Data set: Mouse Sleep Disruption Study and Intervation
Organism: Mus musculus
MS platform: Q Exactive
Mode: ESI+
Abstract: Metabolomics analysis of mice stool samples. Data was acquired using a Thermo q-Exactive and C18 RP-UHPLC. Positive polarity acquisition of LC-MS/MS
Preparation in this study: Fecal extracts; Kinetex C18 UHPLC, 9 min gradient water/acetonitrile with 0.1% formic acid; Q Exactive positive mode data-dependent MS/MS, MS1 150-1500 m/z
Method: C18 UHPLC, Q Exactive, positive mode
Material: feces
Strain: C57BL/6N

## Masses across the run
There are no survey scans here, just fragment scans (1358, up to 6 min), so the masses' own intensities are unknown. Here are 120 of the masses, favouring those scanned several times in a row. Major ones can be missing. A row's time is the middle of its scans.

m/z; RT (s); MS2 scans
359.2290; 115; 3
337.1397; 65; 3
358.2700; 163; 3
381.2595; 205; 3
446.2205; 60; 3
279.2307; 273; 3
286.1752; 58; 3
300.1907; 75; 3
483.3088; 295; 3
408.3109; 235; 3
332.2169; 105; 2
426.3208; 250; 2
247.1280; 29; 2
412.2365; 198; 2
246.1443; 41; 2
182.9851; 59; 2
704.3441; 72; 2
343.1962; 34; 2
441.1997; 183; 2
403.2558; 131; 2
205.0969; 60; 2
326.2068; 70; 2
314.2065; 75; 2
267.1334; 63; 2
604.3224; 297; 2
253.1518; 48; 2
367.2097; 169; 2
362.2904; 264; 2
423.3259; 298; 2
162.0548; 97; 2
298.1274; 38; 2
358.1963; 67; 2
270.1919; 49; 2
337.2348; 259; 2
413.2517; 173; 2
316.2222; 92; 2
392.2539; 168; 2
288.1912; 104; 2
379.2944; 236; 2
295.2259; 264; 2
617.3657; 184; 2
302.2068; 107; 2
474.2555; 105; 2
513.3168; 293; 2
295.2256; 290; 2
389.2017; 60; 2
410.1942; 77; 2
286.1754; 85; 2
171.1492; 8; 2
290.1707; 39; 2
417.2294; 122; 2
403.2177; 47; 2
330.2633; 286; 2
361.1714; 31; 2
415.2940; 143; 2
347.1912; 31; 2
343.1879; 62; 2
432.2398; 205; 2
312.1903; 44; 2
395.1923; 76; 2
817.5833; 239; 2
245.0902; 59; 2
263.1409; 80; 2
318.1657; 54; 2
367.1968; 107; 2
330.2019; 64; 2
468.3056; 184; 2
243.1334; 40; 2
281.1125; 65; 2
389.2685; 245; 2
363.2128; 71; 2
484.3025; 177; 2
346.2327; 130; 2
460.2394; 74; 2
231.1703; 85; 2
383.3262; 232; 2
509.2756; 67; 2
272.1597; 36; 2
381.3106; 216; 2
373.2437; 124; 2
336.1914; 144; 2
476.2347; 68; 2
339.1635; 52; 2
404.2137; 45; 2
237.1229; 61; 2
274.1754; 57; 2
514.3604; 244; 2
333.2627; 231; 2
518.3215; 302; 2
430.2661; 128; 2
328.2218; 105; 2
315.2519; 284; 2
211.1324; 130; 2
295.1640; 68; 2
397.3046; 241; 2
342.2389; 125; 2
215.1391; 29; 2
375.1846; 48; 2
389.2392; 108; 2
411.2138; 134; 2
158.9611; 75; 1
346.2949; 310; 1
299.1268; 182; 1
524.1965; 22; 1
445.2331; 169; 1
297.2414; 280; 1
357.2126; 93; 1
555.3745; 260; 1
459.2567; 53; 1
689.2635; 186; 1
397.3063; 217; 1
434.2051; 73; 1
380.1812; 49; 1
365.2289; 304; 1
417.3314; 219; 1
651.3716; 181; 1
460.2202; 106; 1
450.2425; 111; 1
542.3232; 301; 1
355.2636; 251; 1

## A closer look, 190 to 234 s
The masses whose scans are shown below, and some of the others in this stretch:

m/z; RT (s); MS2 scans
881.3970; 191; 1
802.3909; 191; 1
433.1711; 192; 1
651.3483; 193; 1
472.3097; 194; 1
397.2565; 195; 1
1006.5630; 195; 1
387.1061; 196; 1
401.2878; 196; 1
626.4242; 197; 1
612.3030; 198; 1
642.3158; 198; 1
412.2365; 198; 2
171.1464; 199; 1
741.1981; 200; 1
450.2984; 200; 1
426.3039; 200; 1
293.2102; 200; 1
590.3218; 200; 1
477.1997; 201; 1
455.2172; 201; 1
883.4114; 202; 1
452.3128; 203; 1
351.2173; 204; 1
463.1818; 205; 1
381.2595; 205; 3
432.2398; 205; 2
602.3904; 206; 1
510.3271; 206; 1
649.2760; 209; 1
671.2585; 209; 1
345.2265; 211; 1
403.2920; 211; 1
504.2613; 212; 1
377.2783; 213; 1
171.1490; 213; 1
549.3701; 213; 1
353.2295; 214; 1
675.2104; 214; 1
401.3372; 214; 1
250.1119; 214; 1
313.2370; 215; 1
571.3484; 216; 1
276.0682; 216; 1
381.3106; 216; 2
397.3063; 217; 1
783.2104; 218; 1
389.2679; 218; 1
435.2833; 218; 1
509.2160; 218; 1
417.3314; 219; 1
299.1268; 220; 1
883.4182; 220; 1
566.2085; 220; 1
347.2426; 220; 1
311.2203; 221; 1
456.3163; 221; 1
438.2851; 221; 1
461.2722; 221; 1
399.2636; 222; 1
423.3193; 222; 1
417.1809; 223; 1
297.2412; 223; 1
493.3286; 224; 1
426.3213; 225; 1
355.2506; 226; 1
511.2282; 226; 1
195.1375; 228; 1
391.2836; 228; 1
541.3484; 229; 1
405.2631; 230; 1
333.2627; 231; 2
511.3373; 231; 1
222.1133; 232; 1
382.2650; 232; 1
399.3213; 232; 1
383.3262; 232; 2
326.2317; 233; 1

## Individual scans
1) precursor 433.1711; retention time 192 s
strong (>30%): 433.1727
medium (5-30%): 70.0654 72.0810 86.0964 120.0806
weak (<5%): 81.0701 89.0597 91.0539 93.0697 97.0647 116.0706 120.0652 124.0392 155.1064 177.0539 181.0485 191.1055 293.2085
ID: Tentatively COc1cc(C=CC(=O)NCCCCNC(=O)C=Cc2ccc(O)cc2)ccc1O (C23H26N2O5, [M+Na]+). Likely class: Cinnamic acids and derivatives. This ion alone may not settle the call.
Annotated peaks: 70.0654 = C4H8N+ | 72.0810 = C4H10N+ | 81.0701 = C6H9+ | 86.0964 = C5H12N+ | 91.0539 = C7H7+ | 93.0697 = C7H9+ | 97.0647 = C6H9O+ | 116.0706 = C5H10NO2+ | 120.0652 = C4H10NO3+ | 120.0806 = C8H10N+ | 124.0392 = C6H6NO2+ | 155.1064 = C9H15O2+ | 177.0539 = C10H9O3+ | 181.0485 = C9H9O4+ | 191.1055 = C12H15O2+ | 433.1727 = C23H26N2NaO5+ (precursor)

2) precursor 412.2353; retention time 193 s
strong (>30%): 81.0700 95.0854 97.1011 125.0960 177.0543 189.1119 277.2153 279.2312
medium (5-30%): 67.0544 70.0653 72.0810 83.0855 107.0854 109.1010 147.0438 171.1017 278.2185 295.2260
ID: Small ions: 109.1010 C8H13+, 107.0854 C8H11+, 97.1011 C7H13+, 95.0854 C7H11+, 83.0855 C6H11+, 81.0700 C6H9+, 72.0810 C4H10N+, 70.0653 C4H8N+, 67.0544 C5H7+. Often a marker: 70.0653 (proline immonium); isomers are possible.

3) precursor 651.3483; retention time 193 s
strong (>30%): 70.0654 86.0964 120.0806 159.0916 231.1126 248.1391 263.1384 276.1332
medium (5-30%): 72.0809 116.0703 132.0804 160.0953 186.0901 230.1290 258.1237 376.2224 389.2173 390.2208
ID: Best ion formula, uncertain: C34H47N6O7+.
Annotated peaks: 70.0654 = C4H8N+ | 72.0809 = C4H10N+ | 86.0964 = C5H12N+ | 116.0703 = C5H10NO2+ | 120.0806 = C8H10N+ | 132.0804 = C9H10N+ | 159.0916 = C10H11N2+ | 230.1290 = C13H16N3O+ | 231.1126 = C13H15N2O2+ | 248.1391 = C13H18N3O2+ | 258.1237 = C14H16N3O2+ | 263.1384 = C14H19N2O3+ | 276.1332 = C14H18N3O3+ | 376.2224 = C20H30N3O4+ | 389.2173 = C20H29N4O4+

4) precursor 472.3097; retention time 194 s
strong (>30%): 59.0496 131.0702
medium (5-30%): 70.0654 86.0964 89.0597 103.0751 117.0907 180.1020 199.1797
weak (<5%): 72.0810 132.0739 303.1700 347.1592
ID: Best ion formula, uncertain: C21H46NO10+. A better scan would help confirm this.
Annotated peaks: 59.0496 = C3H7O+ | 89.0597 = C4H9O2+ | 103.0751 = C5H11O2+ | 117.0907 = C6H13O2+ | 131.0702 = C6H11O3+ | 180.1020 = C10H14NO2+

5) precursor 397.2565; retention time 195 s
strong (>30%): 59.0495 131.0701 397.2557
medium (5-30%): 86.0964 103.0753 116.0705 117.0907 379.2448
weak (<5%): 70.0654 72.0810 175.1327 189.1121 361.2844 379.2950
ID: Small ions: 116.0705 C5H10NO2+, 86.0964 C5H12N+, 72.0810 C4H10N+, 70.0654 C4H8N+, 59.0495 C3H7O+. Often a marker: 86.0964 (leucine or isoleucine immonium); isomers are possible.

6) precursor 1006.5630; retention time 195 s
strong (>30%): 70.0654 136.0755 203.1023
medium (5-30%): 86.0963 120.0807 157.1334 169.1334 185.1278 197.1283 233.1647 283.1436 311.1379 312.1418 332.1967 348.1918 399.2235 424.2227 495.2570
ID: Best ion formula, uncertain: C51H76N9O12+.
Annotated peaks: 70.0654 = C4H8N+ | 86.0963 = C5H12N+ | 120.0807 = C8H10N+ | 136.0755 = C8H10NO+ | 157.1334 = C8H17N2O+ | 169.1334 = C9H17N2O+ | 185.1278 = C9H17N2O2+ | 197.1283 = C10H17N2O2+ | 203.1023 = C8H15N2O4+ | 233.1647 = C14H21N2O+ | 283.1436 = C17H19N2O2+ | 332.1967 = C18H26N3O3+

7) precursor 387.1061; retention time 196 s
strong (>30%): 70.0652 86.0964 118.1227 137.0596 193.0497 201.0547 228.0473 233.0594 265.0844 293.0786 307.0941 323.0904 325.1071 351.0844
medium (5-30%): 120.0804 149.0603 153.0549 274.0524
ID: Neutral losses: 2 H2O to 351.0844, CH2O2 + H2O to 323.0904. Small ions: 153.0549 C8H9O3+, 120.0804 C8H10N+, 118.1227 C6H16NO+, 86.0964 C5H12N+, 70.0652 C4H8N+. Often a marker: 120.0804 (phenylalanine immonium), 86.0964 (leucine or isoleucine immonium), 70.0652 (proline immonium); isomers are possible. Tentative formulas, best first: C12H23N2O10S+, score 0.08.

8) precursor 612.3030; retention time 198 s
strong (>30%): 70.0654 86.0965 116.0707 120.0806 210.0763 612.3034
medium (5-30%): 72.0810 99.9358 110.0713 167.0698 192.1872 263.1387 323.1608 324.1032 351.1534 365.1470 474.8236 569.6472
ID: Best ion formula, uncertain: C34H43N3NaO6+. This ion alone may not settle the call.
Annotated peaks: 70.0654 = C4H8N+ | 72.0810 = C4H10N+ | 86.0965 = C5H12N+ | 110.0713 = C5H8N3+ | 116.0707 = C5H10NO2+ | 120.0806 = C8H10N+ | 167.0698 = C9H11O3+ | 210.0763 = C10H12NO4+ | 324.1032 = C22H14NO2+ | 612.3034 = C34H43N3NaO6+ (precursor)

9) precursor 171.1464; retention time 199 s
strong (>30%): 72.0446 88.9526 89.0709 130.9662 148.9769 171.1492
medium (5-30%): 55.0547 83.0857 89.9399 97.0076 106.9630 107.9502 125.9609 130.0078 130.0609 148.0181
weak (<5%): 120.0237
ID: No annotation.

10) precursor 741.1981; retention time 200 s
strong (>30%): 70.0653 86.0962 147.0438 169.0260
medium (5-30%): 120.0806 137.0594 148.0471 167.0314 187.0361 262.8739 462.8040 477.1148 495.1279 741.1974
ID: Small ions: 120.0806 C8H10N+, 86.0962 C5H12N+, 70.0653 C4H8N+. Often a marker: 86.0962 (leucine or isoleucine immonium), 70.0653 (proline immonium); isomers are possible.

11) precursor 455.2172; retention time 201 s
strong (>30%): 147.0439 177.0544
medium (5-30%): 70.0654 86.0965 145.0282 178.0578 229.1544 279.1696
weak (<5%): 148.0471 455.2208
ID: Likely formula C25H30N2O6 ([M+H]+, ion C25H31N2O6+). Likely class: Cinnamic acids and derivatives.
Annotated peaks: 70.0654 = C4H8N+ | 86.0965 = C5H12N+ | 145.0282 = C9H5O2+ | 147.0439 = C9H7O2+ | 177.0544 = C10H9O3+ | 229.1544 = C11H21N2O3+ | 279.1696 = C15H23N2O3+ (loss of C10H8O3) | 455.2208 = C25H31N2O6+ (precursor)
Structure candidates for C25H30N2O6 [M+H]+, most likely first: COc1cc(C=CC(=O)NCCCCCNC(=O)C=Cc2ccc(O)c(OC)c2)ccc1O (in silico), p=14% | COc1cc(C=CC(=O)N(CCCCCN)C(=O)C=Cc2ccc(O)c(OC)c2)ccc1O (in silico), p=3% | other, p=83%

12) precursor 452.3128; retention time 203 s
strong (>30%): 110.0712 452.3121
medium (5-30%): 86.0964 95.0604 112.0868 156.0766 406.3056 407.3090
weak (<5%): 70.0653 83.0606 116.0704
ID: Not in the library, but it fragments like FA 18:2 amide of histidine offset by +34.0055 = +H2O2. That gives C24H41N3O5 ([M+H]+). The formula is firmer than the structure.
Annotated peaks: 83.0606 = C4H7N2+ | 95.0604 = C5H7N2+ | 110.0712 = C5H8N3+ | 112.0868 = C5H10N3+ | 156.0766 = C6H10N3O2+ | 406.3056 = C23H40N3O3+ (loss of CH2O2) | 452.3121 = C24H42N3O5+ (precursor)

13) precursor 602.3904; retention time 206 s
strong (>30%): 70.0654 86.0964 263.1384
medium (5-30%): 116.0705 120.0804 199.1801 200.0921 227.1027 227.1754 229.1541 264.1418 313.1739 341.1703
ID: Likely formula C32H51N5O6 ([M+H]+, ion C32H52N5O6+). Likely class: Polypeptides.
Annotated peaks: 70.0654 = C4H8N+ | 86.0964 = C5H12N+ | 116.0705 = C5H10NO2+ | 120.0804 = C8H10N+ | 199.1801 = C11H23N2O+ | 227.1027 = C10H15N2O4+ | 227.1754 = C12H23N2O2+ | 229.1541 = C11H21N2O3+ | 263.1384 = C14H19N2O3+ | 341.1703 = C16H25N2O6+

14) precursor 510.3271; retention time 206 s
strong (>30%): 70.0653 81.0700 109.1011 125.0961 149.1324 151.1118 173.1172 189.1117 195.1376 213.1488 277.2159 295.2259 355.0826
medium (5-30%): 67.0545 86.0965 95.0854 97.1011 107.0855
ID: Composition C24H48NO10+; not identified further.
Annotated peaks: 67.0545 = C5H7+ | 81.0700 = C6H9+ | 95.0854 = C7H11+ | 97.1011 = C7H13+ | 107.0855 = C8H11+ | 109.1011 = C8H13+ | 125.0961 = C8H13O+ | 149.1324 = C11H17+ | 151.1118 = C10H15O+ | 173.1172 = C9H17O3+ | 189.1117 = C9H17O4+ | 195.1376 = C12H19O2+ | 213.1488 = C12H21O3+ | 277.2159 = C18H29O2+

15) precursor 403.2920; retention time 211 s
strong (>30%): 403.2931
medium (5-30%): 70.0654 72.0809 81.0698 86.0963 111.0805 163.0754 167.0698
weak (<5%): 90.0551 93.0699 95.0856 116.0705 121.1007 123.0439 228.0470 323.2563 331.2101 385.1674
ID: Likely formula C22H40N2O3 ([M+Na]+, ion C22H40N2NaO3+). This ion alone may not settle the call.
Annotated peaks: 70.0654 = C4H8N+ | 72.0809 = C4H10N+ | 81.0698 = C6H9+ | 86.0963 = C5H12N+ | 90.0551 = C3H8NO2+ | 93.0699 = C7H9+ | 95.0856 = C7H11+ | 111.0805 = C7H11O+ | 116.0705 = C5H10NO2+ | 121.1007 = C9H13+ | 123.0439 = C7H7O2+ | 163.0754 = C10H11O2+ | 167.0698 = C9H11O3+ | 331.2101 = C18H30NNaO3+• | 403.2931 = C22H40N2NaO3+ (precursor)

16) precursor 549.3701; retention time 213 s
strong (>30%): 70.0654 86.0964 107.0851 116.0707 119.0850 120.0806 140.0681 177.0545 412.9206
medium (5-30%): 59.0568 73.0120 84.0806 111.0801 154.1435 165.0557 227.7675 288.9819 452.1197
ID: Small ions: 120.0806 C8H10N+, 119.0850 C9H11+, 116.0707 C5H10NO2+, 107.0851 C8H11+, 86.0964 C5H12N+, 84.0806 C5H10N+, 70.0654 C4H8N+. Often a marker: 120.0806 (phenylalanine immonium), 86.0964 (leucine or isoleucine immonium), 84.0806 (lysine or pipecolate immonium); isomers are possible.

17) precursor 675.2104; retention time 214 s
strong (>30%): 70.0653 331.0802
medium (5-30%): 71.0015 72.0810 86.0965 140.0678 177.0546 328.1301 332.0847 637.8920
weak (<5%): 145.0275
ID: Small ions: 86.0965 C5H12N+, 72.0810 C4H10N+, 70.0653 C4H8N+. Often a marker: 86.0965 (leucine or isoleucine immonium), 70.0653 (proline immonium); isomers are possible.

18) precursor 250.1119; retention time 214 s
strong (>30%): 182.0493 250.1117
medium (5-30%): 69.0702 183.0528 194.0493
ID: Tentatively N-(3-methylbut-2-enyl)-2-methylsulfanyl-7H-purin-6-amine, CSc1nc(NCC=C(C)C)c2[nH]cnc2n1 (C11H15N5S, [M+H]+).
Annotated peaks: 69.0702 = C5H9+ (loss of C6H7N5S) | 182.0493 = C6H8N5S+ (loss of C5H8) | 194.0493 = C7H8N5S+ (loss of C4H8) | 250.1117 = C11H16N5S+ (precursor)
Structure candidates for C11H15N5S [M+H]+, most likely first: N-(3-methylbut-2-enyl)-2-methylsulfanyl-7H-purin-6-amine, CSc1nc(NCC=C(C)C)c2[nH]cnc2n1, p=62% | other, p=38%

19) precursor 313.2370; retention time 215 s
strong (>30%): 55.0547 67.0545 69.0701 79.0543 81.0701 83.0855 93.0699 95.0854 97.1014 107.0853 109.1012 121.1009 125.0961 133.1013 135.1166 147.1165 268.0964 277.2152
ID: Composition C18H33O4+; not identified further.
Annotated peaks: 55.0547 = C4H7+ | 67.0545 = C5H7+ | 69.0701 = C5H9+ | 79.0543 = C6H7+ | 81.0701 = C6H9+ | 83.0855 = C6H11+ | 93.0699 = C7H9+ | 95.0854 = C7H11+ | 97.1014 = C7H13+ | 107.0853 = C8H11+ | 109.1012 = C8H13+ | 121.1009 = C9H13+ (loss of C9H20O4) | 125.0961 = C8H13O+ (loss of C10H20O3) | 133.1013 = C10H13+ | 135.1166 = C10H15+ (loss of C8H18O4) | 147.1165 = C11H15+ | 277.2152 = C18H29O2+ (loss of 2 H2O)

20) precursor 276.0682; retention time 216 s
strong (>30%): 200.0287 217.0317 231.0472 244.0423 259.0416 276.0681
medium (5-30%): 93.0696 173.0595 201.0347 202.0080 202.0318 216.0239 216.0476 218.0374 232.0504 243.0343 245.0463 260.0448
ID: Composition C14H14NO3S+; not identified further.
Annotated peaks: 93.0696 = C7H9+ (loss of C7H5NO3S) | 173.0595 = C11H9O2+ (loss of C3H5NOS) | 200.0287 = C12H8OS+• | 202.0080 = C11H6O2S+• | 202.0318 = C11H8NOS+ (loss of C3H6O2) | 216.0239 = C12H8O2S+• | 216.0476 = C12H10NOS+ (loss of C2H4O2) | 217.0317 = C12H9O2S+ (loss of C2H5NO) | 231.0472 = C13H11O2S+ (loss of CH3NO) | 244.0423 = C13H10NO2S+ (loss of CH4O) | 259.0416 = C14H11O3S+ (loss of NH3) | 276.0681 = C14H14NO3S+ (precursor)

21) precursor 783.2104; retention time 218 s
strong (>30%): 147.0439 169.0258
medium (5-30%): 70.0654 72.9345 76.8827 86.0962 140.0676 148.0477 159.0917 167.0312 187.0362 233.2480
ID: Small ions: 159.0917 C10H11N2+, 86.0962 C5H12N+, 70.0654 C4H8N+.

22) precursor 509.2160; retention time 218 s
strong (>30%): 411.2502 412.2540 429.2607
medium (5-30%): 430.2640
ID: Likely formula C24H38O8S ([M+Na]+, ion C24H38NaO8S+). Likely class: Steroids and steroid derivatives.
Annotated peaks: 411.2502 = C24H36NaO4+ (loss of H2O4S) | 429.2607 = C24H38NaO5+ (loss of SO3)
Structure candidates for C24H38O8S [M+Na]+, most likely first: CC(CCC(=O)O)C1CCC2C3C(O)CC4CC(OS(=O)(=O)O)CCC4(C)C3CC(=O)C12C (in silico), p=13% | CC(CCC(=O)O)C1CCC2C3C(OS(=O)(=O)O)CC4CC(=O)CCC4(C)C3CC(O)C12C, p=13% | CC(CCC(=O)O)C1CCC2C3C(=O)CC4CC(O)CCC4(C)C3CC(OS(=O)(=O)O)C12C (in silico), p=3% | other, p=71%

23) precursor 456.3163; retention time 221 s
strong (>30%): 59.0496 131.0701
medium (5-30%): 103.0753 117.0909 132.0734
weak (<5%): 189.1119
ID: Likely formula C21H42O9 ([M+NH4]+, ion C21H46NO9+). Likely class: Organooxygen compounds.
Annotated peaks: 59.0496 = C3H7O+ | 103.0753 = C5H11O2+ | 117.0909 = C6H13O2+ | 131.0701 = C6H11O3+ | 189.1119 = C9H17O4+
Structure candidates for C21H42O9 [M+NH4]+, most likely first: CC(O)COC(C)COC(C)COC(C)COC(C)COC(C)COC(C)C(=O)O (in silico), p=15% | CC(O)COC(C)COC(C)COC(C)COC(C)COC(C)COCCC(=O)O, p=5% | other, p=80%

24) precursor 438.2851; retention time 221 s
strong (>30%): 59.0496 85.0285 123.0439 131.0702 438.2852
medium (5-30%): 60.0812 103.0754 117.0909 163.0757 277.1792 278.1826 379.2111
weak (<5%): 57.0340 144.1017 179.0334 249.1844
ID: CAR 17:4;O2, C24H39NO6, [M+H]+; acylcarnitine by its class-specific fragments.
Annotated peaks: 57.0340 = C3H5O+ | 59.0496 = C3H7O+ | 60.0812 = C3H10N+ | 85.0285 = C4H5O2+ | 103.0754 = C5H11O2+ | 117.0909 = C6H13O2+ | 123.0439 = C7H7O2+ | 131.0702 = C6H11O3+ | 144.1017 = C7H14NO2+ | 163.0757 = C10H11O2+ | 179.0334 = C9H7O4+ | 249.1844 = C16H25O2+ (loss of C8H15NO4) | 277.1792 = C17H25O3+ (loss of C7H15NO3) | 379.2111 = C21H31O6+ (loss of C3H9N) | 438.2852 = C24H40NO6+ (precursor)

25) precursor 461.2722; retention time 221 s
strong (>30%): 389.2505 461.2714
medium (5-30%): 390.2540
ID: Appears at about the same time as scan 23, and together they fit one molecule, C21H42O9, as [M+NH4]+ there and [M+Na]+ here. Tentatively CCCCCCOCCOCCOCCOCCOCCOCCOCCC(=O)O or a related isomer (C21H42O9, [M+Na]+). Likely class: Carboxylic acids and derivatives.
Structure candidates for C21H42O9 [M+Na]+, most likely first: CCCCCCOCCOCCOCCOCCOCCOCCOCCC(=O)O, p=38% | CC(O)COC(C)COC(C)COC(C)COC(C)COC(C)COCCC(=O)O, p=17% | CC(O)COC(C)COC(C)COC(C)COC(C)COC(C)COC(C)C(=O)O (in silico), p=3% | other, p=42%

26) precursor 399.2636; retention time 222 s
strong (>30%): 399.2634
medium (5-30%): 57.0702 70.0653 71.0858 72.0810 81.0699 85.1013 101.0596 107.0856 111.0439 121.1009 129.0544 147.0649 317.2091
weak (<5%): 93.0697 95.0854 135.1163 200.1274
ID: Best ion formula, uncertain: C22H36N2NaO3+. This ion alone may not settle the call.
Annotated peaks: 57.0702 = C4H9+ | 70.0653 = C4H8N+ | 71.0858 = C5H11+ | 72.0810 = C4H10N+ | 81.0699 = C6H9+ | 85.1013 = C6H13+ | 93.0697 = C7H9+ | 95.0854 = C7H11+ | 101.0596 = C5H9O2+ | 107.0856 = C8H11+ | 111.0439 = C6H7O2+ | 121.1009 = C9H13+ | 129.0544 = C6H9O3+ | 135.1163 = C10H15+ | 200.1274 = C10H18NO3+ (loss of C12H18NNa) | 399.2634 = C22H36N2NaO3+ (precursor)

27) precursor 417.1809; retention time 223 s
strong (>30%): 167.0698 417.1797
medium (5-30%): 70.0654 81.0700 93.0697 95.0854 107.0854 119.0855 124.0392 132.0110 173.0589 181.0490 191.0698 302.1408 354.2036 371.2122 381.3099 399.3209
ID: Small ions: 119.0855 C9H11+, 107.0854 C8H11+, 95.0854 C7H11+, 93.0697 C7H9+, 81.0700 C6H9+, 70.0654 C4H8N+. Often a marker: 70.0654 (proline immonium); isomers are possible. Tentative formulas, best first: C25H25N2O4+, score 0.16.

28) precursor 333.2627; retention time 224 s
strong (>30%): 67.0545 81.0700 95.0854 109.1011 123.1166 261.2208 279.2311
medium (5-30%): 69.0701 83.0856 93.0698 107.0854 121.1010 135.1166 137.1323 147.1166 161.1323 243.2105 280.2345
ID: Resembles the [M+H]+ spectrum of 13,14-dihydro Prostaglandin F1-alpha (CCCCCC(O)CCC1C(O)CC(O)C1CCCCCCC(=O)O, m/z 359.2792); the precursor differs by -C2H2. Ion C18H37O5+, neutral C18H36O5. Probably C2H2 fewer; the site is not known. The scaffold is a hypothesis.
Annotated peaks: 67.0545 = C5H7+ | 69.0701 = C5H9+ | 81.0700 = C6H9+ | 83.0856 = C6H11+ | 93.0698 = C7H9+ | 95.0854 = C7H11+ | 107.0854 = C8H11+ | 109.1011 = C8H13+ | 121.1010 = C9H13+ | 123.1166 = C9H15+ | 135.1166 = C10H15+ | 137.1323 = C10H17+ | 147.1166 = C11H15+ | 161.1323 = C12H17+ | 243.2105 = C18H27+ | 261.2208 = C18H29O+ | 279.2311 = C18H31O2+ (loss of 3 H2O)

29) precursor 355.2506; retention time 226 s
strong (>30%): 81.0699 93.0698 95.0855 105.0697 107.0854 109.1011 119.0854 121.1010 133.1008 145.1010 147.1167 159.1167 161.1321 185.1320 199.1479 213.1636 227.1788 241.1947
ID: Small ions: 161.1321 C12H17+, 147.1167 C11H15+, 145.1010 C11H13+, 133.1008 C10H13+, 121.1010 C9H13+, 119.0854 C9H11+, 109.1011 C8H13+, 107.0854 C8H11+, 105.0697 C8H9+, 95.0855 C7H11+, 93.0698 C7H9+, 81.0699 C6H9+. Tentative formulas, best first: C19H36N2O2P+, score 0.29.

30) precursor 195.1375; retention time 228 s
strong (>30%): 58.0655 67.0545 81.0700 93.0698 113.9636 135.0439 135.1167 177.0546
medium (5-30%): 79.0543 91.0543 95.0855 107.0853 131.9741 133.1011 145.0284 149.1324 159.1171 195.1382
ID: Composition C12H19O2+; not identified further.
Annotated peaks: 67.0545 = C5H7+ (loss of C7H12O2) | 79.0543 = C6H7+ (loss of C6H12O2) | 81.0700 = C6H9+ (loss of C6H10O2) | 91.0543 = C7H7+ (loss of C5H12O2) | 93.0698 = C7H9+ (loss of C5H10O2) | 95.0855 = C7H11+ (loss of C5H8O2) | 107.0853 = C8H11+ (loss of C4H8O2) | 133.1011 = C10H13+ (loss of C2H6O2) | 135.1167 = C10H15+ (loss of C2H4O2) | 149.1324 = C11H17+ (loss of CH2O2) | 159.1171 = C12H15+ (loss of 2 H2O) | 195.1382 = C12H19O2+ (precursor)

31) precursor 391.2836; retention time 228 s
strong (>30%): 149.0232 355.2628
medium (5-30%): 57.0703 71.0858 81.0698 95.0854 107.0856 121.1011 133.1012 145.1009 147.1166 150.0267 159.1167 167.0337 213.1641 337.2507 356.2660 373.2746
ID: Composition C24H39O4+; not identified further. Likely class: Steroids and steroid derivatives.
Annotated peaks: 57.0703 = C4H9+ | 71.0858 = C5H11+ | 81.0698 = C6H9+ | 95.0854 = C7H11+ | 107.0856 = C8H11+ | 121.1011 = C9H13+ | 133.1012 = C10H13+ | 145.1009 = C11H13+ | 147.1166 = C11H15+ | 149.0232 = C8H5O3+ | 159.1167 = C12H15+ | 167.0337 = C8H7O4+ | 213.1641 = C16H21+ (loss of C8H18O4) | 337.2507 = C24H33O+ (loss of 3 H2O) | 355.2628 = C24H35O2+ (loss of 2 H2O) | 373.2746 = C24H37O3+ (loss of H2O)

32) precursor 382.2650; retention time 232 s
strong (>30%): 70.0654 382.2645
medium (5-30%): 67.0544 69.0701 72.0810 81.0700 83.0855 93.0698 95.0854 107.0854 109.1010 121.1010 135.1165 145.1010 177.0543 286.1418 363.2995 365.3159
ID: Small ions: 145.1010 C11H13+, 135.1165 C10H15+, 121.1010 C9H13+, 109.1010 C8H13+, 107.0854 C8H11+, 95.0854 C7H11+, 93.0698 C7H9+, 83.0855 C6H11+, 81.0700 C6H9+, 72.0810 C4H10N+, 70.0654 C4H8N+, 69.0701 C5H9+, 67.0544 C5H7+. Often a marker: 70.0654 (proline immonium); isomers are possible.

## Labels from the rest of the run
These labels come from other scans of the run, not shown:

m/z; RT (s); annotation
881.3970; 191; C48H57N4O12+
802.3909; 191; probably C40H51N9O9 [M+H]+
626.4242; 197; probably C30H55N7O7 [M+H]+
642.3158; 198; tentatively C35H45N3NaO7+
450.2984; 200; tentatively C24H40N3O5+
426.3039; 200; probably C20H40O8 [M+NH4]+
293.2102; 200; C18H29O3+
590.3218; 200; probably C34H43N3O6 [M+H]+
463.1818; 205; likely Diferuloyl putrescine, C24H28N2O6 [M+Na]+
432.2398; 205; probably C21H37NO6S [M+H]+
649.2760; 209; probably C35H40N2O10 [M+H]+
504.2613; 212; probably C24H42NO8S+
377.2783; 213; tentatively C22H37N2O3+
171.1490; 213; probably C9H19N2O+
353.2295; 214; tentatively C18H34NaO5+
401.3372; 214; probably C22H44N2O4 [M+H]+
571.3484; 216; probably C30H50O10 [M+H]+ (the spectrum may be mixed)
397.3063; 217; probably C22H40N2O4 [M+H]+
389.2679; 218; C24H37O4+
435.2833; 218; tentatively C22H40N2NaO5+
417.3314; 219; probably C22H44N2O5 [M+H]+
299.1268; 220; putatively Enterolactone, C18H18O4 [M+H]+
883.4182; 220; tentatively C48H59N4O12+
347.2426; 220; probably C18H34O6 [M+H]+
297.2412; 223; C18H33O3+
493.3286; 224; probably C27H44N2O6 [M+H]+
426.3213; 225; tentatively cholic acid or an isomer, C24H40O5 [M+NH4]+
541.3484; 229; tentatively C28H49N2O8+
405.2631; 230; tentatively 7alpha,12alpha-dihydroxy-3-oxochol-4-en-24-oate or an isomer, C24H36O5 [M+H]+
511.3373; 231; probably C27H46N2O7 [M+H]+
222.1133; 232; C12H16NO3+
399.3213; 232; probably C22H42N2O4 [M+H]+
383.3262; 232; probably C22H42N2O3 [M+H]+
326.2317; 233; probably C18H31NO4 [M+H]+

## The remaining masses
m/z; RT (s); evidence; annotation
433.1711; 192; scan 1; tentatively COc1cc(C=CC(=O)NCCCCNC(=O)C=Cc2ccc(O)cc2)ccc1O, C23H26N2O5 [M+Na]+
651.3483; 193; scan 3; tentatively C34H47N6O7+
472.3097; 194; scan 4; tentatively C21H46NO10+
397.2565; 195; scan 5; unknown
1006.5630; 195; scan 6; tentatively C51H76N9O12+
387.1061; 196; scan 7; unknown
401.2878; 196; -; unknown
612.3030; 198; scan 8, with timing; probably [M+Na]+ of the molecule that gives 590.3218 (C34H43N3O6)
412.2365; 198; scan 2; unknown
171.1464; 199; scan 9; unknown
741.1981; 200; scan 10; unknown
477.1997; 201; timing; probably [M+Na]+ of the molecule that gives 455.2172 (C25H30N2O6)
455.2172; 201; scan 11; probably C25H30N2O6 [M+H]+
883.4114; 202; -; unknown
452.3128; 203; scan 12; probably C24H41N3O5 [M+H]+
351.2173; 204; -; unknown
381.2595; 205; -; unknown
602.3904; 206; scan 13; probably C32H51N5O6 [M+H]+
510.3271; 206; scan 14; C24H48NO10+
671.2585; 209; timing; probably [M+Na]+ of the molecule that gives 649.2760 (C35H40N2O10)
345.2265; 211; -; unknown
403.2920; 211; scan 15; probably C22H40N2O3 [M+Na]+
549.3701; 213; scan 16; unknown
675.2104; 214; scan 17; unknown
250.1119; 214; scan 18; tentatively N-(3-methylbut-2-enyl)-2-methylsulfanyl-7H-purin-6-amine, C11H15N5S [M+H]+
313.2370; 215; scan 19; C18H33O4+
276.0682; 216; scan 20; C14H14NO3S+
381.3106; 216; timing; probably [M+H]+ of the molecule that gives 403.2920 (C22H40N2O3)
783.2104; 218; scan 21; unknown
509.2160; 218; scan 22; probably C24H38O8S [M+Na]+
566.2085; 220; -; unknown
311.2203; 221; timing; probably [M+H-2H2O]+ of the molecule that gives 347.2426 (C18H34O6)
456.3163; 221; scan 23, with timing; probably [M+NH4]+ of the molecule that gives 461.2722 (tentatively CCCCCCOCCOCCOCCOCCOCCOCCOCCC(=O)O or an isomer), usually a lab contaminant
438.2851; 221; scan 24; CAR 17:4;O2, C24H39NO6 [M+H]+
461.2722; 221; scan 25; tentatively CCCCCCOCCOCCOCCOCCOCCOCCOCCC(=O)O or an isomer, C21H42O9 [M+Na]+, usually a lab contaminant
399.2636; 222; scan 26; tentatively C22H36N2NaO3+
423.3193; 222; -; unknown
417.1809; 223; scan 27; unknown
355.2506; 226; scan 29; unknown
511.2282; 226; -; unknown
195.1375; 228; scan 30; C12H19O2+
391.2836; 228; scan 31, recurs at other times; C24H39O4+ (perhaps background, or a peak's tail)
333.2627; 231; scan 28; probably C18H36O5 [M+H]+
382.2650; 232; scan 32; unknown

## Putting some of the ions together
- At 200 s, 2 masses probably come from one molecule, C34H43N3O6: 590.3218 [M+H]+ and 612.3030 [M+Na]+.
- At 201 s, 2 masses probably come from one molecule, C25H30N2O6: 455.2172 [M+H]+ and 477.1997 [M+Na]+.
- At 209 s, 2 masses probably come from one molecule, C35H40N2O10: 649.2760 [M+H]+ and 671.2585 [M+Na]+.
- At 211 s, 2 masses probably come from one molecule, C22H40N2O3: 403.2920 [M+Na]+ and 381.3106 [M+H]+.
- At 220 s, 2 masses probably come from one molecule, C18H34O6: 347.2426 [M+H]+ and 311.2203 [M+H-2H2O]+.
- At 221 s, 2 masses probably come from one molecule, tentatively CCCCCCOCCOCCOCCOCCOCCOCCOCCC(=O)O or an isomer (C21H42O9), usually a lab contaminant: 461.2722 [M+Na]+ and 456.3163 [M+NH4]+.